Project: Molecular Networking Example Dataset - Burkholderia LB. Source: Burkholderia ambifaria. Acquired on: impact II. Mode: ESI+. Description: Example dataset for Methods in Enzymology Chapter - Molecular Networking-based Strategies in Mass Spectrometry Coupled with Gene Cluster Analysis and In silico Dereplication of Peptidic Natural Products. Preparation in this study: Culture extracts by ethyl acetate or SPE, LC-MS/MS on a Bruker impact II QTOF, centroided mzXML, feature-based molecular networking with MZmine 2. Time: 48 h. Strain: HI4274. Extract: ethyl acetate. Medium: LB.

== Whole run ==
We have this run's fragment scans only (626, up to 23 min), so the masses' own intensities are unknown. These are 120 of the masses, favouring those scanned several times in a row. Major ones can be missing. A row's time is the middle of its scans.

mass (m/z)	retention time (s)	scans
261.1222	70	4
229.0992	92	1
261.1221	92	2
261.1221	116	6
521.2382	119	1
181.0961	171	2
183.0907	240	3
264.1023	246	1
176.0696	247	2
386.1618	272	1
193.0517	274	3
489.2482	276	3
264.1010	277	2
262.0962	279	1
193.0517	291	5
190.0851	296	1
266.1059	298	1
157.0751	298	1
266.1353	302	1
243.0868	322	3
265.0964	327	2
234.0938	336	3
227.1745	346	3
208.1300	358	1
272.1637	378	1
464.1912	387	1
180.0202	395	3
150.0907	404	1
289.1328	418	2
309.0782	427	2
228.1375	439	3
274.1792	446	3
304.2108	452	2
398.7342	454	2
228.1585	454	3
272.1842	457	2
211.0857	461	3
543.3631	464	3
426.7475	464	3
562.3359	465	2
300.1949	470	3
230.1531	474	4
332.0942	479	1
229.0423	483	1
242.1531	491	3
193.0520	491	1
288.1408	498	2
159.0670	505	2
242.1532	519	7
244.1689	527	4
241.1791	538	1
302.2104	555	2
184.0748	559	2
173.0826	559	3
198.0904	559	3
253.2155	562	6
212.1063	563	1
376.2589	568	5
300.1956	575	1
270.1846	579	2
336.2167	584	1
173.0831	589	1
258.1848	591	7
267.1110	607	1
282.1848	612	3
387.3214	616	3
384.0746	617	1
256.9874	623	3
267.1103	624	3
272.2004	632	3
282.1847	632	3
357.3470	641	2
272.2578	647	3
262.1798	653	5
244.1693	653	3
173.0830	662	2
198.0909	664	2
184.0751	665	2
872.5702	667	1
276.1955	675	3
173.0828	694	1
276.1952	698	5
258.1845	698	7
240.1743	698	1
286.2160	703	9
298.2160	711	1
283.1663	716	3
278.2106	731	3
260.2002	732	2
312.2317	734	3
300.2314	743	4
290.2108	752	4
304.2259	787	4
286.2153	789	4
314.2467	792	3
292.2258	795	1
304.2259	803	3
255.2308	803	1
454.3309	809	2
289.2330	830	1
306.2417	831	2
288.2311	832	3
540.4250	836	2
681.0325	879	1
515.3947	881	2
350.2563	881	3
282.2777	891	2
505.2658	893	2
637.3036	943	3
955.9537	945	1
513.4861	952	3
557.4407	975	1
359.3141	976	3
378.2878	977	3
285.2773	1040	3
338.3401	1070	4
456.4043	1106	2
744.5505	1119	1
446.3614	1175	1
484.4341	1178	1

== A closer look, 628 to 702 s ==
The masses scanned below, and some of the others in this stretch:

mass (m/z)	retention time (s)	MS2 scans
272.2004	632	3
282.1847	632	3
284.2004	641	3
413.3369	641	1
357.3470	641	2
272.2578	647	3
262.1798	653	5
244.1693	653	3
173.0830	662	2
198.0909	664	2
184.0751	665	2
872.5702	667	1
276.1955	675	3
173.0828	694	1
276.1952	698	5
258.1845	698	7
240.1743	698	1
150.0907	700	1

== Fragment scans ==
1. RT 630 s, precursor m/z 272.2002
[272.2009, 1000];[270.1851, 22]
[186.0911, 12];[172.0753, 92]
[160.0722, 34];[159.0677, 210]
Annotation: Tentatively 2-Nonylquinolin-4(1h)-One, CCCCCCCCCc1cc(=O)c2ccccc2[nH]1 (C18H25NO, [M+H]+). Class: Quinolines and derivatives.
Chance of each structure for C18H25NO [M+H]+: 2-Nonylquinolin-4(1h)-One, CCCCCCCCCc1cc(=O)c2ccccc2[nH]1 (0.63); 3-methyl-2-octyl-1H-quinolin-4-one, CCCCCCCCc1[nH]c2ccccc2c(=O)c1C (0.04); not listed (0.33)
Peak formulas, by exact mass: 159.0677: C10H9NO+•; 172.0753: C11H10NO+ (loss of C7H16); 186.0911: C12H12NO+ (loss of C6H14); 272.2009: C18H26NO+ (precursor)

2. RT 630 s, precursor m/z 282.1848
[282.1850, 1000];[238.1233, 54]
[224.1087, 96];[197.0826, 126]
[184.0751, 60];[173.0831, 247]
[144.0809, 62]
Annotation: Ion C19H24NO+, likely [M+H]+ of C19H23NO; structure open.
Chance of each structure for C19H23NO [M+H]+: CCCCC=CC=CCc1[nH]c2ccccc2c(=O)c1C (in silico) (0.15); CCC=CCCC1CCc2cc(=O)c3ccccc3n2C1 (0.07); not listed (0.78)
Peak formulas, by exact mass: 144.0809: C10H10N+ (loss of C9H14O); 173.0831: C11H11NO+•; 184.0751: C12H10NO+ (loss of C7H14); 197.0826: C13H11NO+•; 238.1233: C16H16NO+ (loss of C3H8); 282.1850: C19H24NO+ (precursor)

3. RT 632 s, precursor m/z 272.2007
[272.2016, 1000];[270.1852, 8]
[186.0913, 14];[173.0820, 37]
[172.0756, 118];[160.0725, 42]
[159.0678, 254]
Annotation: [M+H]+, C18H25NO, CCCCCCCCCc1cc(=O)c2ccccc2[nH]1, 2-Nonylquinolin-4(1h)-One [level 2].
Peak formulas, by exact mass: 159.0678: C10H9NO+•; 172.0756: C11H10NO+ (piece *CCc1cc(=O)c2ccccc2[nH]1); 173.0820: C11H11NO+•; 186.0913: C12H12NO+ (piece *CCCc1cc(=O)c2ccccc2[nH]1); 272.2016: C18H26NO+ (precursor)

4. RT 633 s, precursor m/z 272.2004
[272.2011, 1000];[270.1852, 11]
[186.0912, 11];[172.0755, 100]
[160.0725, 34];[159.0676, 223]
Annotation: Tentatively 2-Nonylquinolin-4(1h)-One, CCCCCCCCCc1cc(=O)c2ccccc2[nH]1 (C18H25NO, [M+H]+).
Chance of each structure for C18H25NO [M+H]+: 2-Nonylquinolin-4(1h)-One, CCCCCCCCCc1cc(=O)c2ccccc2[nH]1 (0.63); 3-methyl-2-octyl-1H-quinolin-4-one, CCCCCCCCc1[nH]c2ccccc2c(=O)c1C (0.04); not listed (0.33)
Peak formulas, by exact mass: 159.0676: C10H9NO+•; 172.0755: C11H10NO+ (loss of C7H16); 186.0912: C12H12NO+ (loss of C6H14); 272.2011: C18H26NO+ (precursor)

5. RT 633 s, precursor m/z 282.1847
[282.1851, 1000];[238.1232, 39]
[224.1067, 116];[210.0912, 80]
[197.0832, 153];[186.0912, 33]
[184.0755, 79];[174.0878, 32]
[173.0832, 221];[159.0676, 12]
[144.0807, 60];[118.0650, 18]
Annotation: Level 4: C19H23NO | [M+H]+.
Peak formulas, by exact mass: 118.0650: C8H8N+ (loss of C11H16O); 144.0807: C10H10N+ (loss of C9H14O); 173.0832: C11H11NO+•; 184.0755: C12H10NO+ (loss of C7H14); 186.0912: C12H12NO+ (loss of C7H12); 197.0832: C13H11NO+•; 210.0912: C14H12NO+ (loss of C5H12); 224.1067: C15H14NO+ (loss of C4H10); 238.1232: C16H16NO+ (loss of C3H8); 282.1851: C19H24NO+ (precursor)

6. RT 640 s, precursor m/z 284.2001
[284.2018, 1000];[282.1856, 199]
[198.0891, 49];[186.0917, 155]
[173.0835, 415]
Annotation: Ion C19H26NO+, likely [M+H]+ of C19H25NO; structure open.
Peak formulas, by exact mass: 173.0835: C11H11NO+•; 186.0917: C12H12NO+ (loss of C7H14); 284.2018: C19H26NO+ (precursor)

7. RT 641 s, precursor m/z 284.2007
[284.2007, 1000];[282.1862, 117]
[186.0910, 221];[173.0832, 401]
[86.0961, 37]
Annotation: Ion C19H26NO+, likely [M+H]+ of C19H25NO; structure open.
Peak formulas, by exact mass: 86.0961: C5H12N+ (loss of C14H14O); 173.0832: C11H11NO+•; 186.0910: C12H12NO+ (loss of C7H14); 284.2007: C19H26NO+ (precursor)

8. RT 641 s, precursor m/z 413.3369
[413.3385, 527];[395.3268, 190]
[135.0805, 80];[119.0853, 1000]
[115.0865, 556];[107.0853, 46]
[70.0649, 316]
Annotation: Ion C23H45N2O4+, likely [M+H]+ of C23H44N2O4; structure open.
Peak formulas, by exact mass: 70.0649: C4H8N+; 107.0853: C8H11+; 115.0865: C5H11N2O+; 119.0853: C9H11+; 135.0805: C9H11O+; 395.3268: C23H43N2O3+ (loss of H2O); 413.3385: C23H45N2O4+ (precursor)

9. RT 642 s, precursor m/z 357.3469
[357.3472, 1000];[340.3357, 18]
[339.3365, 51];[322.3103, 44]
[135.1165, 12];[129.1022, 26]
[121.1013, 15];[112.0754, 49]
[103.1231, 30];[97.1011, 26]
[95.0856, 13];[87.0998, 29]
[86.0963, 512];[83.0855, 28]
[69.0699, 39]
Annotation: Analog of 3-hydroxytetradecanoyl cadaverine (CCCCCCCCCCCC(O)CC(=O)NCCCCCN); mass difference +28.0313, +C2H4. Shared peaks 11, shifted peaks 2. Formula C21H44N2O2, [M+H]+. Likely change: C2H4 more (chain two carbons longer, or two methyls). The link is tentative.
Peak formulas, by exact mass: 69.0699: C5H9+; 83.0855: C6H11+; 86.0963: C5H12N+; 95.0856: C7H11+; 97.1011: C7H13+; 103.1231: C5H15N2+; 112.0754: C6H10NO+; 121.1013: C9H13+; 129.1022: C6H13N2O+; 135.1165: C10H15+; 322.3103: C21H40NO+ (loss of H2O + NH3); 357.3472: C21H45N2O2+ (precursor)

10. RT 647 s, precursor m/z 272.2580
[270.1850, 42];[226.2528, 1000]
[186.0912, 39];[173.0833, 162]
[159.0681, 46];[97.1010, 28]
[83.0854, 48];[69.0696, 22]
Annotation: [M+H]+ of C16H33NO2; a weak lead is 2-aminohexadecanoic acid, CCCCCCCCCCCCCCC(N)C(=O)O or something close to it.
Peak formulas, by exact mass: 83.0854: C6H11+ (loss of C10H23NO2); 226.2528: C15H32N+ (loss of CH2O2)

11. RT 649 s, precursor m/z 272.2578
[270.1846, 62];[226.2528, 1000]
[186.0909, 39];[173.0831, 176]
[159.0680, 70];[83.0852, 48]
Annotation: Ion C16H34NO2+, likely [M+H]+ of C16H33NO2; structure open. Class: Carboxylic acids and derivatives.
Chance of each structure for C16H33NO2 [M+H]+: 2-aminohexadecanoic acid, CCCCCCCCCCCCCCC(N)C(=O)O (0.52); not listed (0.48)
Peak formulas, by exact mass: 83.0852: C6H11+ (loss of C10H23NO2); 226.2528: C15H32N+ (loss of CH2O2)

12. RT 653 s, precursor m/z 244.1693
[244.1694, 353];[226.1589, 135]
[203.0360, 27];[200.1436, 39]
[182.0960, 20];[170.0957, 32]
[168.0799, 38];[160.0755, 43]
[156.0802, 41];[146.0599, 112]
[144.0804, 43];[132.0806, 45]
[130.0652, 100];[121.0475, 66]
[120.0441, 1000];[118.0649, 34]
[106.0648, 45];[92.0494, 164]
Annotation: The ion is C16H22NO+.
Peak formulas, by exact mass: 92.0494: C6H6N+ (loss of C10H16O); 106.0648: C7H8N+ (loss of C9H14O); 120.0441: C7H6NO+ (loss of C9H16); 130.0652: C9H8N+ (loss of C7H14O); 132.0806: C9H10N+ (loss of C7H12O); 144.0804: C10H10N+ (loss of C6H12O); 146.0599: C9H8NO+ (loss of C7H14); 156.0802: C11H10N+ (loss of C5H12O); 160.0755: C10H10NO+ (loss of C6H12); 226.1589: C16H20N+ (loss of H2O); 244.1694: C16H22NO+ (precursor)

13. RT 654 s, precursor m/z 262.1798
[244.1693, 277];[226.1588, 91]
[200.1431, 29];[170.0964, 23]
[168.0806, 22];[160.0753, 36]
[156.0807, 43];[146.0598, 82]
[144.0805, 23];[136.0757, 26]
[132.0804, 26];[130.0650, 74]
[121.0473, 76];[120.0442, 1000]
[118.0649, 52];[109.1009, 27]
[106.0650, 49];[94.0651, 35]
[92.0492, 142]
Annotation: The ion is C16H24NO2+.
Peak formulas, by exact mass: 92.0492: C6H6N+ (loss of C10H18O2); 106.0650: C7H8N+ (loss of C9H16O2); 118.0649: C8H8N+ (loss of C8H16O2); 120.0442: C7H6NO+ (loss of C9H18O); 130.0650: C9H8N+ (loss of C7H16O2); 146.0598: C9H8NO+ (loss of C7H16O); 226.1588: C16H20N+ (loss of 2 H2O); 244.1693: C16H22NO+ (loss of H2O)

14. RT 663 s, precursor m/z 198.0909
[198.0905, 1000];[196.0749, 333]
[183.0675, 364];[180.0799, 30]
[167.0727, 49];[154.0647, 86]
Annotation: The ion is C13H12NO+.
Peak formulas, by exact mass: 154.0647: C11H8N+ (loss of C2H4O); 167.0727: C12H9N+•; 180.0799: C13H10N+ (loss of H2O); 183.0675: C12H9NO+•; 198.0905: C13H12NO+ (precursor)

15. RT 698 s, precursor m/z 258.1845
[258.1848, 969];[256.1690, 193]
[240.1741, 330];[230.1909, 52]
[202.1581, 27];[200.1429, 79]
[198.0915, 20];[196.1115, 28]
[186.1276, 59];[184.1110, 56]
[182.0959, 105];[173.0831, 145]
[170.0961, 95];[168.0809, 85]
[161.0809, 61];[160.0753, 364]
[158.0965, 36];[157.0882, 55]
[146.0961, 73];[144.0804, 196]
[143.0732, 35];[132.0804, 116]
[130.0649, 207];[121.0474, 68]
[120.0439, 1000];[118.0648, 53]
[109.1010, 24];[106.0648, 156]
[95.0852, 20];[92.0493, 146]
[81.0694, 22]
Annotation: The ion is C17H24NO+.
Peak formulas, by exact mass: 92.0493: C6H6N+ (loss of C11H18O); 106.0648: C7H8N+ (loss of C10H16O); 118.0648: C8H8N+ (loss of C9H16O); 120.0439: C7H6NO+ (loss of C10H18); 130.0649: C9H8N+ (loss of C8H16O); 132.0804: C9H10N+ (loss of C8H14O); 144.0804: C10H10N+ (loss of C7H14O); 146.0961: C10H12N+ (loss of C7H12O); 160.0753: C10H10NO+ (loss of C7H14); 170.0961: C12H12N+ (loss of C5H12O); 173.0831: C11H11NO+•; 184.1110: C13H14N+ (loss of C4H10O); 186.1276: C13H16N+ (loss of C4H8O); 200.1429: C14H18N+ (loss of C3H6O); 230.1909: C16H24N+ (loss of CO); 240.1741: C17H22N+ (loss of H2O); 258.1848: C17H24NO+ (precursor)

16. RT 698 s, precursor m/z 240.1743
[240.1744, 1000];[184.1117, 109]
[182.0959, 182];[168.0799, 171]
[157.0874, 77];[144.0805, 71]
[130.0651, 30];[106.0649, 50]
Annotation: The ion is C17H22N+.
Peak formulas, by exact mass: 106.0649: C7H8N+ (loss of C10H14); 130.0651: C9H8N+ (loss of C8H14); 144.0805: C10H10N+ (loss of C7H12); 157.0874: C11H11N+•; 168.0799: C12H10N+ (loss of C5H12); 182.0959: C13H12N+ (loss of C4H10); 184.1117: C13H14N+ (loss of C4H8); 240.1744: C17H22N+ (precursor)

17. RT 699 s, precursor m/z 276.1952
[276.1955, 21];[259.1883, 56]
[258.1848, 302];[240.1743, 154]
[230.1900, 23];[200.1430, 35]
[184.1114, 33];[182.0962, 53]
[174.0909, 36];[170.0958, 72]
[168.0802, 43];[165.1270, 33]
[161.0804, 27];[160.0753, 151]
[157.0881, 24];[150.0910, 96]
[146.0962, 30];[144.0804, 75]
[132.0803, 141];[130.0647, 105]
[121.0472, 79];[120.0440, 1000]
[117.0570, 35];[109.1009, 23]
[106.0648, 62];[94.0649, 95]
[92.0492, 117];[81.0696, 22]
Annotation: Ion C17H26NO2+, likely [M+H]+ of C17H25NO2; structure open.
Peak formulas, by exact mass: 92.0492: C6H6N+ (loss of C11H20O2); 94.0649: C6H8N+ (loss of C11H18O2); 106.0648: C7H8N+ (loss of C10H18O2); 120.0440: C7H6NO+ (loss of C10H20O); 130.0647: C9H8N+ (loss of C8H18O2); 132.0803: C9H10N+ (loss of C8H16O2); 144.0804: C10H10N+ (loss of C7H16O2); 150.0910: C9H12NO+ (loss of C8H14O); 160.0753: C10H10NO+ (loss of C7H16O); 240.1743: C17H22N+ (loss of 2 H2O); 258.1848: C17H24NO+ (loss of H2O); 276.1955: C17H26NO2+ (precursor)

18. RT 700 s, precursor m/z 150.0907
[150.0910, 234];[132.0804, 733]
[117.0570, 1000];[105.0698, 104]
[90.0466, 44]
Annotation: Ion C9H12NO+, likely [M+H]+ of C9H11NO; structure open.
Chance of each structure for C9H11NO [M+H]+: Cathinone, CC(N)C(=O)c1ccccc1 (0.21); 2-amino-1-(4-methylphenyl)ethanone, Cc1ccc(C(=O)CN)cc1 (0.05); 2-(methylamino)-1-phenylethanone, CNCC(=O)c1ccccc1 (0.04); not listed (0.70)
Peak formulas, by exact mass: 105.0698: C8H9+ (loss of CH3NO); 117.0570: C8H7N+•; 132.0804: C9H10N+ (loss of H2O); 150.0910: C9H12NO+ (precursor)

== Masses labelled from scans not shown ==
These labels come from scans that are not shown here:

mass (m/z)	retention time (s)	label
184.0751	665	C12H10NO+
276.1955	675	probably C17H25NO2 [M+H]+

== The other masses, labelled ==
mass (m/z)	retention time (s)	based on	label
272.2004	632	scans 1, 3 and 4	putatively 2-Nonylquinolin-4(1h)-One, C18H25NO [M+H]+
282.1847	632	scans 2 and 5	probably C19H23NO [M+H]+
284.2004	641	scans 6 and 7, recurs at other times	probably C19H25NO [M+H]+ (perhaps background, or a peak's tail)
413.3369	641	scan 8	probably C23H44N2O4 [M+H]+
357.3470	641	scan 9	probably C21H44N2O2 [M+H]+
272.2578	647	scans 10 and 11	tentatively 2-aminohexadecanoic acid or an isomer, C16H33NO2 [M+H]+
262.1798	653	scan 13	C16H24NO2+
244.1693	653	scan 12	C16H22NO+
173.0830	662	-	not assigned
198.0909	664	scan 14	C13H12NO+
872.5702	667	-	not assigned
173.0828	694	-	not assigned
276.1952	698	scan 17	probably C17H25NO2 [M+H]+
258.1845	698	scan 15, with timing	probably [M+H-H2O]+ of the molecule that gives 276.1952 (C17H25NO2)
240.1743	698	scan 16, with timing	probably [M+H-2H2O]+ of the molecule that gives 276.1952 (C17H25NO2)
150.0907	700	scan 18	probably C9H11NO [M+H]+

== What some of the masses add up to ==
- At 698 s, 3 masses probably come from one molecule, C17H25NO2: 276.1952 [M+H]+, 258.1845 [M+H-H2O]+ and 240.1743 [M+H-2H2O]+.